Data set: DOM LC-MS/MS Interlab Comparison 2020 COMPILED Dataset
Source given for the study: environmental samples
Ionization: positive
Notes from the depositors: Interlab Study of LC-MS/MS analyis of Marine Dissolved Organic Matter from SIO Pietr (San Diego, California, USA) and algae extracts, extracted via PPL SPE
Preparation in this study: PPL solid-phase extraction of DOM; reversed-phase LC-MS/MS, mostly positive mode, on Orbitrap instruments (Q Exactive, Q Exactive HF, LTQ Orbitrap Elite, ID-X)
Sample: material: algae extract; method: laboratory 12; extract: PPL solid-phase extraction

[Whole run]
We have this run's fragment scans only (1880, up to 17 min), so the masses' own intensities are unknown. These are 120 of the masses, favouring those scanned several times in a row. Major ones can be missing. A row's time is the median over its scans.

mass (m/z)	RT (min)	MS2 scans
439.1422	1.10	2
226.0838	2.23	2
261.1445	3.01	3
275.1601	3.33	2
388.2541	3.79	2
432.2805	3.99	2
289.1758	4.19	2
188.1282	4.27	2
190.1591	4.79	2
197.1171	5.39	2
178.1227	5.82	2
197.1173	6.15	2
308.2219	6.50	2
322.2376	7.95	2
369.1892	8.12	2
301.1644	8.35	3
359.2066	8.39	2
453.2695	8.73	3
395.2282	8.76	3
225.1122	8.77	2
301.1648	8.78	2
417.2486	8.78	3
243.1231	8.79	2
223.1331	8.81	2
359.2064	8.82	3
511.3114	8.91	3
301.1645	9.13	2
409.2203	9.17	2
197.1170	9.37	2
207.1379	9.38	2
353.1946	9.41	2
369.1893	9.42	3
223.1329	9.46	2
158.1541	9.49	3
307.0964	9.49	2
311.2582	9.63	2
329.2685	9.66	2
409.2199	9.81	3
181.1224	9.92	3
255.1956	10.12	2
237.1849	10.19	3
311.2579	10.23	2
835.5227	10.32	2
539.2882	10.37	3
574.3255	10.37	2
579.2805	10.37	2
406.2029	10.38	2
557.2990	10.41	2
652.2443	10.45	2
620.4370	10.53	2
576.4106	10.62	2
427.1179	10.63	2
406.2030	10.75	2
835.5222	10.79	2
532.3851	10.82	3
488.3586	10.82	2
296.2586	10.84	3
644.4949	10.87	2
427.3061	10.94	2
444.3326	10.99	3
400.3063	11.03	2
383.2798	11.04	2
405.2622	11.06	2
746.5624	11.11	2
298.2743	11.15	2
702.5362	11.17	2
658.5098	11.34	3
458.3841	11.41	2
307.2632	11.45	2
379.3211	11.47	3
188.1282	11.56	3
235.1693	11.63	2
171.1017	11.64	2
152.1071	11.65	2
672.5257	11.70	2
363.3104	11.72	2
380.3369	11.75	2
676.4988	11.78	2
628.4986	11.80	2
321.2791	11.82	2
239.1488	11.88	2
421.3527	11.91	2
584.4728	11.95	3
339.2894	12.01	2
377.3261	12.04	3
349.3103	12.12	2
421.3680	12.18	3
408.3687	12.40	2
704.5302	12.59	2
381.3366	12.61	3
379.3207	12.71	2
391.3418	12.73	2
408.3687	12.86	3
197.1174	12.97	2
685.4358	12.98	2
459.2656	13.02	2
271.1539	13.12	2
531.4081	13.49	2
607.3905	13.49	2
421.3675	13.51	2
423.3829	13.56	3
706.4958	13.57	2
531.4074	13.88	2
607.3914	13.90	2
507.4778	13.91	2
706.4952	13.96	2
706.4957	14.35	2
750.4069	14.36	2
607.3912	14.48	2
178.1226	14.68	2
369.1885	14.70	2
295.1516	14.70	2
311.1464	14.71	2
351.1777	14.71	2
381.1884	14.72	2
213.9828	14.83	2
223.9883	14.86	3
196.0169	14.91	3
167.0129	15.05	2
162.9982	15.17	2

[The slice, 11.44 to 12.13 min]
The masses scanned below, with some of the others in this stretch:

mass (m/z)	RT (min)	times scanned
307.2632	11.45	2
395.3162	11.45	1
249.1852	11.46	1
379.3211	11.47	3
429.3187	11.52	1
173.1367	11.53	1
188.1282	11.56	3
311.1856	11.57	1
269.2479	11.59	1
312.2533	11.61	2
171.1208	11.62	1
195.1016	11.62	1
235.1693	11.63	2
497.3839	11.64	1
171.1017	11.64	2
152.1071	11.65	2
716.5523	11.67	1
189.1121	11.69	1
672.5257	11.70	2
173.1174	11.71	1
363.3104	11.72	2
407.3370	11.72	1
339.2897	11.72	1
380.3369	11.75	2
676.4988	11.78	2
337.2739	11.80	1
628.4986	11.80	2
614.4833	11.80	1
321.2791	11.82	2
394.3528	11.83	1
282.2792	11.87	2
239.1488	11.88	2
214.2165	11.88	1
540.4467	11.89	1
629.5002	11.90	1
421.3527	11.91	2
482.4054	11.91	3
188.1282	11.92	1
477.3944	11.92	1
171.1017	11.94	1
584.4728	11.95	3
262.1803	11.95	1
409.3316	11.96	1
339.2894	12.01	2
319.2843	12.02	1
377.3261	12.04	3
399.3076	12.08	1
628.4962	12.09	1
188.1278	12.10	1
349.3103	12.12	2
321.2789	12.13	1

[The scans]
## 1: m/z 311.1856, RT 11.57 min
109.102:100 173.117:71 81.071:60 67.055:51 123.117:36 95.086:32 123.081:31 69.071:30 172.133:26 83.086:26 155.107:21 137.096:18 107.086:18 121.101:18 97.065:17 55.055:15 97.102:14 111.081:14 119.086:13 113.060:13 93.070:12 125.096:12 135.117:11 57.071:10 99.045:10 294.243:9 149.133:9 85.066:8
Tentative composition C17H27O5+.
Peak assignments: 173.117: C9H17O3+; 155.107: C9H15O2+; 149.133: C11H17+; 119.086: C9H11+; 113.060: C6H9O2+; 111.081: C7H11O+; 109.102: C8H13+; 107.086: C8H11+; 99.045: C5H7O2+; 97.102: C7H13+; 97.065: C6H9O+; 95.086: C7H11+; 93.070: C7H9+; 85.066: C5H9O+; 83.086: C6H11+; 81.071: C6H9+; 69.071: C5H9+; 67.055: C5H7+; 57.071: C4H9+; 55.055: C4H7+

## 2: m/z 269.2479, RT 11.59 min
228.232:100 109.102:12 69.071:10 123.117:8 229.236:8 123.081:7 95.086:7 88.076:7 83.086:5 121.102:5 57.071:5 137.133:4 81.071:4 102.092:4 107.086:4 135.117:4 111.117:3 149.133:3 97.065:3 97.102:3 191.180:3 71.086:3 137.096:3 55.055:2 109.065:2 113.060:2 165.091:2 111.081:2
The ion is C17H33O2+. Some main peaks are unassigned, so the spectrum may be mixed.

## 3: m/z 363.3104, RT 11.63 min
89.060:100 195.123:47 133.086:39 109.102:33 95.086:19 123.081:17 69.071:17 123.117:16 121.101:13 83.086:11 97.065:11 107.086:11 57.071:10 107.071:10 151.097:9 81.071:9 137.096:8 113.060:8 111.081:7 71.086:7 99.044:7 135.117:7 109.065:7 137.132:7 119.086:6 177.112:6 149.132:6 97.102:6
[M+H]+ of C20H42O5; a weak lead is 3,6,9,12-Tetraoxatetracosan-1-ol, CCCCCCCCCCCCOCCOCCOCCOCCO or something close to it. Class: Organooxygen compounds.
Peak assignments: 195.123: C8H19O5+; 151.097: C6H15O4+; 149.132: C11H17+; 137.132: C10H17+; 119.086: C9H11+; 113.060: C6H9O2+; 111.081: C7H11O+; 109.102: C8H13+; 109.065: C7H9O+; 107.086: C8H11+; 107.071: C4H11O3+; 99.044: C5H7O2+; 97.102: C7H13+; 97.065: C6H9O+; 95.086: C7H11+; 83.086: C6H11+; 81.071: C6H9+; 71.086: C5H11+; 69.071: C5H9+; 57.071: C4H9+
Ranked candidates for C20H42O5 [M+H]+: 3,6,9,12-Tetraoxatetracosan-1-ol, CCCCCCCCCCCCOCCOCCOCCOCCO: 28%; 2-[2-[2-[2-(3-methylundecoxy)ethoxy]ethoxy]ethoxy]ethanol, CCCCCCCCC(C)CCOCCOCCOCCOCCO: 3%; something else: 69%

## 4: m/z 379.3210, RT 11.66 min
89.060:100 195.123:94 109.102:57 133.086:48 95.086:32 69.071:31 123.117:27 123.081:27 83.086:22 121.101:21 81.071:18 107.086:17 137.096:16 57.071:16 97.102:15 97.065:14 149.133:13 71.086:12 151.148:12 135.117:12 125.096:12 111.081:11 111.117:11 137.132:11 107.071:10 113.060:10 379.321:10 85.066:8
Small ions: 151.148 C11H19+, 149.133 C11H17+, 137.132 C10H17+, 111.117 C8H15+, 109.102 C8H13+, 107.086 C8H11+, 107.071 C4H11O3+, 97.102 C7H13+, 95.086 C7H11+, 89.060 C4H9O2+, 85.066 C5H9O+, 83.086 C6H11+, 81.071 C6H9+, 71.086 C5H11+, 69.071 C5H9+, 57.071 C4H9+.

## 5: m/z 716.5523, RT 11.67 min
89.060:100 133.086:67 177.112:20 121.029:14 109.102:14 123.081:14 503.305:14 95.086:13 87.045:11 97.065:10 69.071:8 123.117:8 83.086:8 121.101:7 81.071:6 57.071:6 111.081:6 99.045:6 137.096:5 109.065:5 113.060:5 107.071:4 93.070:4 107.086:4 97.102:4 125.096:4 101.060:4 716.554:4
C36H78NO12+; most likely C36H74O12 as [M+NH4]+. No structure assigned.
Peak assignments: 716.554: C36H78NO12+ precursor; 503.305: C22H47O12+; 177.112: C8H17O4+; 121.029: C7H5O2+; 113.060: C6H9O2+; 111.081: C7H11O+; 109.102: C8H13+; 109.065: C7H9O+; 107.086: C8H11+; 107.071: C4H11O3+; 101.060: C5H9O2+; 99.045: C5H7O2+; 97.102: C7H13+; 97.065: C6H9O+; 95.086: C7H11+; 93.070: C7H9+; 89.060: C4H9O2+; 87.045: C4H7O2+; 83.086: C6H11+; 81.071: C6H9+; 69.071: C5H9+; 57.071: C4H9+
Ranked candidates for C36H74O12 [M+NH4]+: CCCCCCCCCCCCCCOCCOCCOCCOCCOCCOCCOCCOCCOCCOCCOCCO: 20%; something else: 80%

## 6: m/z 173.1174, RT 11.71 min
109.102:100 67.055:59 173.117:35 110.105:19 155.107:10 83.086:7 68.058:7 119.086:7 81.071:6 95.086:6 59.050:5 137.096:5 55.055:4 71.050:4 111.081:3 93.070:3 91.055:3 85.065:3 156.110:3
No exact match. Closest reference: FA 9:2 ([M+H]+ 155.1067), shifted by +18.0106 (+H2O). Ion formula C9H17O3+. Suggests water added: a hydrated form, or a less dehydrated ion of the same compound. Treat the relationship as a lead only.
Peak assignments: 173.117: C9H17O3+ precursor; 155.107: C9H15O2+; 119.086: C9H11+; 111.081: C7H11O+; 109.102: C8H13+; 95.086: C7H11+; 93.070: C7H9+; 91.055: C7H7+; 85.065: C5H9O+; 83.086: C6H11+; 81.071: C6H9+; 71.050: C4H7O+; 67.055: C5H7+; 59.050: C3H7O+; 55.055: C4H7+

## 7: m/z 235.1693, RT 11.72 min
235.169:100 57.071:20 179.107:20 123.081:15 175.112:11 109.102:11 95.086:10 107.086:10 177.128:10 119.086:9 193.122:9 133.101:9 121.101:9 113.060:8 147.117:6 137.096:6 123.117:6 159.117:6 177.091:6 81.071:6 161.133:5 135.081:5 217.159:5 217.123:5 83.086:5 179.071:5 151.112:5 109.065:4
C15H23O2+; most likely C15H22O2 as [M+H]+. No structure assigned.
Peak assignments: 235.169: C15H23O2+ precursor; 217.159: C15H21O+; 193.122: C12H17O2+; 179.107: C11H15O2+; 177.128: C12H17O+; 177.091: C11H13O2+; 175.112: C12H15O+; 161.133: C12H17+; 159.117: C12H15+; 151.112: C10H15O+; 147.117: C11H15+; 135.081: C9H11O+; 119.086: C9H11+; 113.060: C6H9O2+; 109.102: C8H13+; 109.065: C7H9O+; 107.086: C8H11+; 95.086: C7H11+; 83.086: C6H11+; 81.071: C6H9+; 57.071: C4H9+
Ranked candidates for C15H22O2 [M+H]+: 3,5-Ditert-butyl-4-hydroxybenzaldehyde, CC(C)(C)c1cc(C=O)cc(C(C)(C)C)c1O: 9%; 3,5-Di-tert-butylsalicylaldehyde, CC(C)(C)c1cc(C=O)c(O)c(C(C)(C)C)c1: 5%; something else: 86%

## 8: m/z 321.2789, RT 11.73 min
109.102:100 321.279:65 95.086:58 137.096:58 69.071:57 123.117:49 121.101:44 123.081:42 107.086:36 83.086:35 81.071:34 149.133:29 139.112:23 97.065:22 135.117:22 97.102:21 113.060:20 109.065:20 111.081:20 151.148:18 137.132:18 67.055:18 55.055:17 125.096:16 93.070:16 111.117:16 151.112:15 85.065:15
The ion is C21H37O2+.
Peak assignments: 321.279: C21H37O2+ precursor; 151.148: C11H19+; 151.112: C10H15O+; 149.133: C11H17+; 139.112: C9H15O+; 137.132: C10H17+; 113.060: C6H9O2+; 111.117: C8H15+; 111.081: C7H11O+; 109.102: C8H13+; 109.065: C7H9O+; 107.086: C8H11+; 97.102: C7H13+; 97.065: C6H9O+; 95.086: C7H11+; 93.070: C7H9+; 85.065: C5H9O+; 83.086: C6H11+; 81.071: C6H9+; 69.071: C5H9+; 67.055: C5H7+; 55.055: C4H7+

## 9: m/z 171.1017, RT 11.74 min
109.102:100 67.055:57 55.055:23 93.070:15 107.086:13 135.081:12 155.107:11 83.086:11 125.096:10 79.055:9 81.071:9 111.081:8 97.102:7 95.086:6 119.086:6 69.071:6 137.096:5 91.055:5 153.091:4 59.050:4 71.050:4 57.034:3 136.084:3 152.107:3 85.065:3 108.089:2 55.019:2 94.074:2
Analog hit: FA 9:2 | [M+H]+ | delta +15.9949 | +O. So [M+H]+ of C9H14O3. Likely change: an extra oxygen (hydroxylated or oxidized form). The link is tentative.
Peak assignments: 153.091: C9H13O2+; 135.081: C9H11O+; 111.081: C7H11O+; 109.102: C8H13+; 107.086: C8H11+; 95.086: C7H11+; 93.070: C7H9+; 91.055: C7H7+; 85.065: C5H9O+; 83.086: C6H11+; 81.071: C6H9+; 79.055: C6H7+; 71.050: C4H7O+; 69.071: C5H9+; 67.055: C5H7+; 59.050: C3H7O+; 57.034: C3H5O+; 55.055: C4H7+

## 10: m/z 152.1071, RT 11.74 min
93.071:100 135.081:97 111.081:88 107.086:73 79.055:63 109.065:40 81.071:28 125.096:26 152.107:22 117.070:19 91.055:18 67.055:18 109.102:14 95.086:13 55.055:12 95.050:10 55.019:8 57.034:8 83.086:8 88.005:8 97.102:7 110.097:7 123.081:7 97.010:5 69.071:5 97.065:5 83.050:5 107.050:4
The ion is C9H14NO+.
Peak assignments: 152.107: C9H14NO+ precursor; 135.081: C9H11O+; 117.070: C9H9+; 111.081: C7H11O+; 110.097: C7H12N+; 109.102: C8H13+; 109.065: C7H9O+; 107.086: C8H11+; 107.050: C7H7O+; 97.102: C7H13+; 97.065: C6H9O+; 95.086: C7H11+; 95.050: C6H7O+; 93.071: C7H9+; 91.055: C7H7+; 83.086: C6H11+; 83.050: C5H7O+; 81.071: C6H9+; 79.055: C6H7+; 69.071: C5H9+; 67.055: C5H7+; 57.034: C3H5O+; 55.055: C4H7+; 55.019: C3H3O+

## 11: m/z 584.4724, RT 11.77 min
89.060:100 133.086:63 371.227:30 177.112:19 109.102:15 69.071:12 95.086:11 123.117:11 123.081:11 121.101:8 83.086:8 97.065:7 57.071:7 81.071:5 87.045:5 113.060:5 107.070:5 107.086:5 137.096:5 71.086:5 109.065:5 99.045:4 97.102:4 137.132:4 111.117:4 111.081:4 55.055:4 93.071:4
Tentative composition C30H66NO9+.
Peak assignments: 371.227: C16H35O9+; 177.112: C8H17O4+; 137.132: C10H17+; 113.060: C6H9O2+; 111.117: C8H15+; 111.081: C7H11O+; 109.102: C8H13+; 109.065: C7H9O+; 107.086: C8H11+; 107.070: C4H11O3+; 99.045: C5H7O2+; 97.102: C7H13+; 97.065: C6H9O+; 95.086: C7H11+; 89.060: C4H9O2+; 87.045: C4H7O2+; 83.086: C6H11+; 81.071: C6H9+; 71.086: C5H11+; 69.071: C5H9+; 57.071: C4H9+; 55.055: C4H7+
Ranked candidates for C30H62O9 [M+NH4]+: CCCCCCCCCCCCCCOCCOCCOCCOCCOCCOCCOCCOCCO: 38%; something else: 62%

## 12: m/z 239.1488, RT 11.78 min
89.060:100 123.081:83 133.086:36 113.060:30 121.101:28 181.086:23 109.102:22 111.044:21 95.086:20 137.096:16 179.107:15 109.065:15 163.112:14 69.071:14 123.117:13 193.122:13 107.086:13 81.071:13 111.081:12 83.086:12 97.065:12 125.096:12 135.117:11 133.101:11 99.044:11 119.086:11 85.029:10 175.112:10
[M+H]+ of C10H22O6; best candidate, uncertain: pentaethylene glycol, OCCOCCOCCOCCOCCO.
Peak assignments: 119.086: C9H11+; 113.060: C6H9O2+; 111.081: C7H11O+; 111.044: C6H7O2+; 109.102: C8H13+; 109.065: C7H9O+; 107.086: C8H11+; 99.044: C5H7O2+; 97.065: C6H9O+; 95.086: C7H11+; 89.060: C4H9O2+; 85.029: C4H5O2+; 83.086: C6H11+; 81.071: C6H9+; 69.071: C5H9+
Ranked candidates for C10H22O6 [M+H]+: pentaethylene glycol, OCCOCCOCCOCCOCCO: 57%; something else: 43%

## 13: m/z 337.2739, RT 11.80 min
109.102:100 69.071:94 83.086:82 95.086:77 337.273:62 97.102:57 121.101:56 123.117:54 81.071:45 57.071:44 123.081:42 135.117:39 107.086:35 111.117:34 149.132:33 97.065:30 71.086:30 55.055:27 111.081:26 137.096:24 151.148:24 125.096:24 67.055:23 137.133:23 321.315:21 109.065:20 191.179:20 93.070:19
The ion is C21H37O3+.
Peak assignments: 337.273: C21H37O3+ precursor; 191.179: C14H23+; 151.148: C11H19+; 149.132: C11H17+; 137.133: C10H17+; 111.117: C8H15+; 111.081: C7H11O+; 109.102: C8H13+; 109.065: C7H9O+; 107.086: C8H11+; 97.102: C7H13+; 97.065: C6H9O+; 95.086: C7H11+; 93.070: C7H9+; 83.086: C6H11+; 81.071: C6H9+; 71.086: C5H11+; 69.071: C5H9+; 67.055: C5H7+; 57.071: C4H9+; 55.055: C4H7+

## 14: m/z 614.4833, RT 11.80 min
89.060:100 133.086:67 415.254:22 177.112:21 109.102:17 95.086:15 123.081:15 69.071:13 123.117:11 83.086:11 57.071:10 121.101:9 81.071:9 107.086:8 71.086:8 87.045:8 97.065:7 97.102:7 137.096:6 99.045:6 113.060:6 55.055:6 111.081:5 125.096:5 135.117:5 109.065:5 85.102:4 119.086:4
C31H68NO10+; most likely C31H64O10 as [M+NH4]+. No structure assigned. Class: Organooxygen compounds.
Peak assignments: 415.254: C18H39O10+; 177.112: C8H17O4+; 119.086: C9H11+; 113.060: C6H9O2+; 111.081: C7H11O+; 109.102: C8H13+; 109.065: C7H9O+; 107.086: C8H11+; 99.045: C5H7O2+; 97.102: C7H13+; 97.065: C6H9O+; 95.086: C7H11+; 89.060: C4H9O2+; 87.045: C4H7O2+; 85.102: C6H13+; 83.086: C6H11+; 81.071: C6H9+; 71.086: C5H11+; 69.071: C5H9+; 57.071: C4H9+; 55.055: C4H7+
Ranked candidates for C31H64O10 [M+NH4]+: CCCCCCCCCCCCCOCCOCCOCCOCCOCCOCCOCCOCCOCCO: 29%; CCCCCCCCCCC(C)COCCOCCOCCOCCOCCOCCOCCOCCOCCO: 3%; something else: 68%

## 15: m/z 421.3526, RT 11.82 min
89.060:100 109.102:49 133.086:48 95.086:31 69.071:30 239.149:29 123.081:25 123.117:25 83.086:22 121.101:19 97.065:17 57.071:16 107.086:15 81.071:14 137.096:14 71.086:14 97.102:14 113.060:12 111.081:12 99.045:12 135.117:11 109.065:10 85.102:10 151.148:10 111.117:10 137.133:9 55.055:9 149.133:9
Ranked ion formulas (unconfirmed): C23H49O6+ 0.51. Top candidate: [M+H]+ of C23H48O6. Under C23H49O6+: assigned product ions: 239.149 C10H23O6+, 151.148 C11H19+, 149.133 C11H17+, 137.133 C10H17+, 113.060 C6H9O2+, 111.117 C8H15+, 111.081 C7H11O+, 109.102 C8H13+, 109.065 C7H9O+, 107.086 C8H11+, 99.045 C5H7O2+, 97.102 C7H13+, 97.065 C6H9O+, 95.086 C7H11+, 85.102 C6H13+, 83.086 C6H11+, 81.071 C6H9+, 71.086 C5H11+, 69.071 C5H9+, 57.071 C4H9+, 55.055 C4H7+.

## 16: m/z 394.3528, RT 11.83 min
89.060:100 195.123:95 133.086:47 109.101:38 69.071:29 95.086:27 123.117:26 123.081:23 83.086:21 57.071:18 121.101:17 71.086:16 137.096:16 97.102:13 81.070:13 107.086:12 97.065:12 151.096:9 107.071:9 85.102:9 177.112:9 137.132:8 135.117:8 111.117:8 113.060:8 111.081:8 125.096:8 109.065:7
C21H48NO5+; most likely C21H44O5 as [M+NH4]+. No structure assigned. Class: Organooxygen compounds. This scan alone may not settle the call.
Peak assignments: 195.123: C8H19O5+; 151.096: C6H15O4+; 137.132: C10H17+; 113.060: C6H9O2+; 111.117: C8H15+; 111.081: C7H11O+; 109.101: C8H13+; 109.065: C7H9O+; 107.086: C8H11+; 107.071: C4H11O3+; 97.102: C7H13+; 97.065: C6H9O+; 95.086: C7H11+; 85.102: C6H13+; 83.086: C6H11+; 81.070: C6H9+; 71.086: C5H11+; 69.071: C5H9+; 57.071: C4H9+
Ranked candidates for C21H44O5 [M+NH4]+: 2-[2-[2-(2-tridecoxyethoxy)ethoxy]ethoxy]ethanol, CCCCCCCCCCCCCOCCOCCOCCOCCO: 12%; 2-[2-[2-(2-tridecan-7-yloxyethoxy)ethoxy]ethoxy]ethanol, CCCCCCC(CCCCCC)OCCOCCOCCOCCO: 6%; CCCCCCCCCCCC(C)OCCOCCOCCOCCO (in silico): 4%; something else: 78%

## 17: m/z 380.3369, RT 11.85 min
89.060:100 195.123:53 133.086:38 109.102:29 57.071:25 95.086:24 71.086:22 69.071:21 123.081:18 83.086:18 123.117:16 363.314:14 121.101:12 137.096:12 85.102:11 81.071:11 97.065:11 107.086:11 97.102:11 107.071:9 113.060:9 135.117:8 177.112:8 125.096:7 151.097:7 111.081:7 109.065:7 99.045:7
This mass peaks at the same time as that of scan 3, and together they fit one molecule, C20H42O5, as [M+H]+ there and [M+NH4]+ here. [M+NH4]+ of C20H42O5; a weak lead is 3,6,9,12-Tetraoxatetracosan-1-ol, CCCCCCCCCCCCOCCOCCOCCOCCO or something close to it. Class: Organooxygen compounds.
Peak assignments: 363.314: C20H43O5+; 195.123: C8H19O5+; 151.097: C6H15O4+; 113.060: C6H9O2+; 111.081: C7H11O+; 109.102: C8H13+; 109.065: C7H9O+; 107.086: C8H11+; 107.071: C4H11O3+; 99.045: C5H7O2+; 97.102: C7H13+; 97.065: C6H9O+; 95.086: C7H11+; 85.102: C6H13+; 83.086: C6H11+; 81.071: C6H9+; 71.086: C5H11+; 69.071: C5H9+; 57.071: C4H9+

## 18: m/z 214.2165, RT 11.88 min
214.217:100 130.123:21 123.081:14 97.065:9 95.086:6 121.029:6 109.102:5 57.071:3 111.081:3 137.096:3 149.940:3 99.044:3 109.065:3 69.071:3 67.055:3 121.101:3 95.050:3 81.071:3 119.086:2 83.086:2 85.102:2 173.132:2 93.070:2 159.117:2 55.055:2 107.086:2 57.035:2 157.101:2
C13H28NO+; most likely C13H27NO as [M+H]+. No structure assigned.
Peak assignments: 214.217: C13H28NO+ precursor; 130.123: C7H16NO+; 111.081: C7H11O+; 109.102: C8H13+; 107.086: C8H11+; 97.065: C6H9O+; 95.086: C7H11+; 93.070: C7H9+; 85.102: C6H13+; 83.086: C6H11+; 81.071: C6H9+; 69.071: C5H9+; 67.055: C5H7+; 57.071: C4H9+; 57.035: C3H5O+; 55.055: C4H7+

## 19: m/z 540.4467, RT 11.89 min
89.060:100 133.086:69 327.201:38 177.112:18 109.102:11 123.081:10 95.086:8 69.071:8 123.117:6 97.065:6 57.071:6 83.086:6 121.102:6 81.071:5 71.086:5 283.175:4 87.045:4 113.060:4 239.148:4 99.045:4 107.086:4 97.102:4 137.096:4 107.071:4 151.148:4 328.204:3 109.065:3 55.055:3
[M+NH4]+ of C28H58O8; a weak lead is CCCCCCCCCCCCCCOCCOCCOCCOCCOCCOCCOCCO or something close to it. Class: Organooxygen compounds.
Peak assignments: 327.201: C14H31O8+; 283.175: C12H27O7+; 113.060: C6H9O2+; 109.102: C8H13+; 97.065: C6H9O+; 95.086: C7H11+; 87.045: C4H7O2+; 83.086: C6H11+; 81.071: C6H9+; 71.086: C5H11+; 69.071: C5H9+; 57.071: C4H9+

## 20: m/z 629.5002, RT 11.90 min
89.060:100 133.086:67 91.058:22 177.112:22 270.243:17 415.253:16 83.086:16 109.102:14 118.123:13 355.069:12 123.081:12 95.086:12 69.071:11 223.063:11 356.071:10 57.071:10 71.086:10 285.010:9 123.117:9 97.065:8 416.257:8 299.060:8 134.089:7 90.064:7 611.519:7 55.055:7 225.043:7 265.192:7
Tentative composition C32H70NO10+. The selected precursor is its M+1 isotope peak.

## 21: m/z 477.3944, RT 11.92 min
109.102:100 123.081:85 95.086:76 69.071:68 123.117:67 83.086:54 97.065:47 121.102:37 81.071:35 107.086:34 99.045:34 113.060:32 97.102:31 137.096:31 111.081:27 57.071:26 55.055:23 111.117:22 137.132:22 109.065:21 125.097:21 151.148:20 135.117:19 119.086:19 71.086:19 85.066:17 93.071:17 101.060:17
C30H53O4+; most likely C30H52O4 as [M+H]+. No structure assigned.
Peak assignments: 151.148: C11H19+; 137.132: C10H17+; 119.086: C9H11+; 113.060: C6H9O2+; 111.117: C8H15+; 111.081: C7H11O+; 109.102: C8H13+; 109.065: C7H9O+; 107.086: C8H11+; 101.060: C5H9O2+; 99.045: C5H7O2+; 97.102: C7H13+; 97.065: C6H9O+; 95.086: C7H11+; 93.071: C7H9+; 85.066: C5H9O+; 83.086: C6H11+; 81.071: C6H9+; 71.086: C5H11+; 69.071: C5H9+; 57.071: C4H9+; 55.055: C4H7+

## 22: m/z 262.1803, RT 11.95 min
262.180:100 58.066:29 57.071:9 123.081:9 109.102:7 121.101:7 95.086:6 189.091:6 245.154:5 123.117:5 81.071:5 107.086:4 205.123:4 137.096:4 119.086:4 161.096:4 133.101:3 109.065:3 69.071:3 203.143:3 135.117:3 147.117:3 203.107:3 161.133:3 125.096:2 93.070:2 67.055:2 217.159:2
The ion is C16H24NO2+.
Peak assignments: 262.180: C16H24NO2+ precursor; 245.154: C16H21O2+; 217.159: C15H21O+; 205.123: C13H17O2+; 203.143: C14H19O+; 203.107: C13H15O2+; 189.091: C12H13O2+; 161.133: C12H17+; 161.096: C11H13O+; 147.117: C11H15+; 119.086: C9H11+; 109.102: C8H13+; 109.065: C7H9O+; 107.086: C8H11+; 95.086: C7H11+; 93.070: C7H9+; 81.071: C6H9+; 69.071: C5H9+; 67.055: C5H7+; 58.066: C3H8N+; 57.071: C4H9+

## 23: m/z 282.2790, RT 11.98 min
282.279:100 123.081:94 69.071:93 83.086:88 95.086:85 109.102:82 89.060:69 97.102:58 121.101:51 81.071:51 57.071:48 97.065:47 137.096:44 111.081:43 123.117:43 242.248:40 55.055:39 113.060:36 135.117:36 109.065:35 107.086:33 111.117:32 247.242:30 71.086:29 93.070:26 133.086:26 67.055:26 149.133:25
A weak lead: FA 18:1 amide, C18H35NO, [M+H]+.
Peak assignments: 282.279: C18H36NO+ precursor; 247.242: C18H31+; 242.248: C15H32NO+; 149.133: C11H17+; 111.117: C8H15+; 111.081: C7H11O+; 109.102: C8H13+; 109.065: C7H9O+; 107.086: C8H11+; 97.102: C7H13+; 97.065: C6H9O+; 95.086: C7H11+; 93.070: C7H9+; 83.086: C6H11+; 81.071: C6H9+; 71.086: C5H11+; 69.071: C5H9+; 67.055: C5H7+; 57.071: C4H9+; 55.055: C4H7+

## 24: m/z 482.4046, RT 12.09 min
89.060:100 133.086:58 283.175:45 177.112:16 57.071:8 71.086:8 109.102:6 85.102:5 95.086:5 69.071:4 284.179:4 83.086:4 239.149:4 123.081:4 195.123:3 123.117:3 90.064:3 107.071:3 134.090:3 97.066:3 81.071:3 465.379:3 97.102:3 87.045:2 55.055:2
C25H56NO7+; most likely C25H52O7 as [M+NH4]+. No structure assigned. Class: Organooxygen compounds.
Peak assignments: 283.175: C12H27O7+; 109.102: C8H13+; 95.086: C7H11+; 85.102: C6H13+; 71.086: C5H11+; 69.071: C5H9+; 57.071: C4H9+
Ranked candidates for C25H52O7 [M+NH4]+: CCCCCCCCCCCCCOCCOCCOCCOCCOCCOCCO: 28%; CCCCCCCCCCCC(C)OCCOCCOCCOCCOCCOCCO (in silico): 6%; something else: 66%

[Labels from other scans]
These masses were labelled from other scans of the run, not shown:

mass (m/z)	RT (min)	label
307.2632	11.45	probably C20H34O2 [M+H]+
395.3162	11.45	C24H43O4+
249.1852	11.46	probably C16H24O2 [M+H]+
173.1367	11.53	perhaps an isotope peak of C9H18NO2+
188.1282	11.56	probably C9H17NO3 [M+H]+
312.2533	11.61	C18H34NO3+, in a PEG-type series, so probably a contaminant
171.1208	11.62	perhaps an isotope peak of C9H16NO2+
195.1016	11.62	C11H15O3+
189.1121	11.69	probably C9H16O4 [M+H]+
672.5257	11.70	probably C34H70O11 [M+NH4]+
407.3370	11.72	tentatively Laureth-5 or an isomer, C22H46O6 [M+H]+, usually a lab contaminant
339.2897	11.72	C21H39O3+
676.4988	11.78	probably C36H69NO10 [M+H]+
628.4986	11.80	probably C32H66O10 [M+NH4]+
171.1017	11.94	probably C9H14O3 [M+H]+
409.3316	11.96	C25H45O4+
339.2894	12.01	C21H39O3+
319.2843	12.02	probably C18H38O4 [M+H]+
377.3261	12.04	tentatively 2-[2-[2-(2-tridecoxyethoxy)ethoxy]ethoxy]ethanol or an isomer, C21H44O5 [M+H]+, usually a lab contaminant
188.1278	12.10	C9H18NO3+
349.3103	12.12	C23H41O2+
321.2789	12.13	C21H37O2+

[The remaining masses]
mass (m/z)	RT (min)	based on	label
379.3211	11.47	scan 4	no label
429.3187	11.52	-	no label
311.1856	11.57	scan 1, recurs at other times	tentatively C17H27O5+ (perhaps background, or a peak's tail)
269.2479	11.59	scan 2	probably C17H33O2+ (the spectrum may be mixed)
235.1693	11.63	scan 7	probably C15H22O2 [M+H]+
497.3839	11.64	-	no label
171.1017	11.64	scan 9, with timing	probably [M+H-H2O]+ of the molecule that gives 189.1121 (C9H16O4)
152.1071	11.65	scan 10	C9H14NO+
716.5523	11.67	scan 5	probably C36H74O12 [M+NH4]+
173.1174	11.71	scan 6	C9H17O3+
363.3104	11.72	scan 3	tentatively 3,6,9,12-Tetraoxatetracosan-1-ol or an isomer, C20H42O5 [M+H]+, usually a lab contaminant
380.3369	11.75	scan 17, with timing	probably [M+NH4]+ of the molecule that gives 363.3104 (tentatively 3,6,9,12-Tetraoxatetracosan-1-ol or an isomer), usually a lab contaminant
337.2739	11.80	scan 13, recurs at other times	C21H37O3+ (perhaps background, or a peak's tail)
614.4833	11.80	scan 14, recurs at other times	probably C31H64O10 [M+NH4]+ (perhaps background, or a peak's tail)
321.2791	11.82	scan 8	C21H37O2+
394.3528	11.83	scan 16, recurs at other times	probably C21H44O5 [M+NH4]+ (perhaps background, or a peak's tail)
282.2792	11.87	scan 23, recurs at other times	tentatively FA 18:1 amide, C18H35NO [M+H]+, usually a lab contaminant (perhaps background, or a peak's tail)
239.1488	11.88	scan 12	tentatively pentaethylene glycol, C10H22O6 [M+H]+, usually a lab contaminant
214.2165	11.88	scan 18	probably C13H27NO [M+H]+
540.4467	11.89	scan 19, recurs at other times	tentatively CCCCCCCCCCCCCCOCCOCCOCCOCCOCCOCCOCCO or an isomer, C28H58O8 [M+NH4]+, usually a lab contaminant (perhaps background, or a peak's tail)
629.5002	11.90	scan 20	perhaps an isotope peak of C32H70NO10+
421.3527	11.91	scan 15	no label
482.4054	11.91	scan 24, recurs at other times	probably C25H52O7 [M+NH4]+ (perhaps background, or a peak's tail)
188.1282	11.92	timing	probably [M+NH4]+ of the molecule that gives 171.1017 (C9H14O3)
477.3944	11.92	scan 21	probably C30H52O4 [M+H]+
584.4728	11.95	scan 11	tentatively C30H66NO9+
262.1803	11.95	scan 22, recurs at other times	C16H24NO2+ (perhaps background, or a peak's tail)
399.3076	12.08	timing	probably [M+Na]+ of the molecule that gives 377.3261 (C21H44O5), usually a lab contaminant
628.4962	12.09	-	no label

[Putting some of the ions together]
- At 11.69 min, 2 masses probably come from one molecule, C9H16O4: 189.1121 [M+H]+ and 171.1017 [M+H-H2O]+.
- At 11.72 min, 2 masses probably come from one molecule, tentatively 3,6,9,12-Tetraoxatetracosan-1-ol or an isomer (C20H42O5), usually a lab contaminant: 363.3104 [M+H]+ and 380.3369 [M+NH4]+.
- At 11.94 min, 2 masses probably come from one molecule, C9H14O3: 171.1017 [M+H]+ and 188.1282 [M+NH4]+.
- At 12.04 min, 2 masses probably come from one molecule, tentatively 2-[2-[2-(2-tridecoxyethoxy)ethoxy]ethoxy]ethanol or an isomer (C21H44O5), usually a lab contaminant: 377.3261 [M+H]+ and 399.3076 [M+Na]+.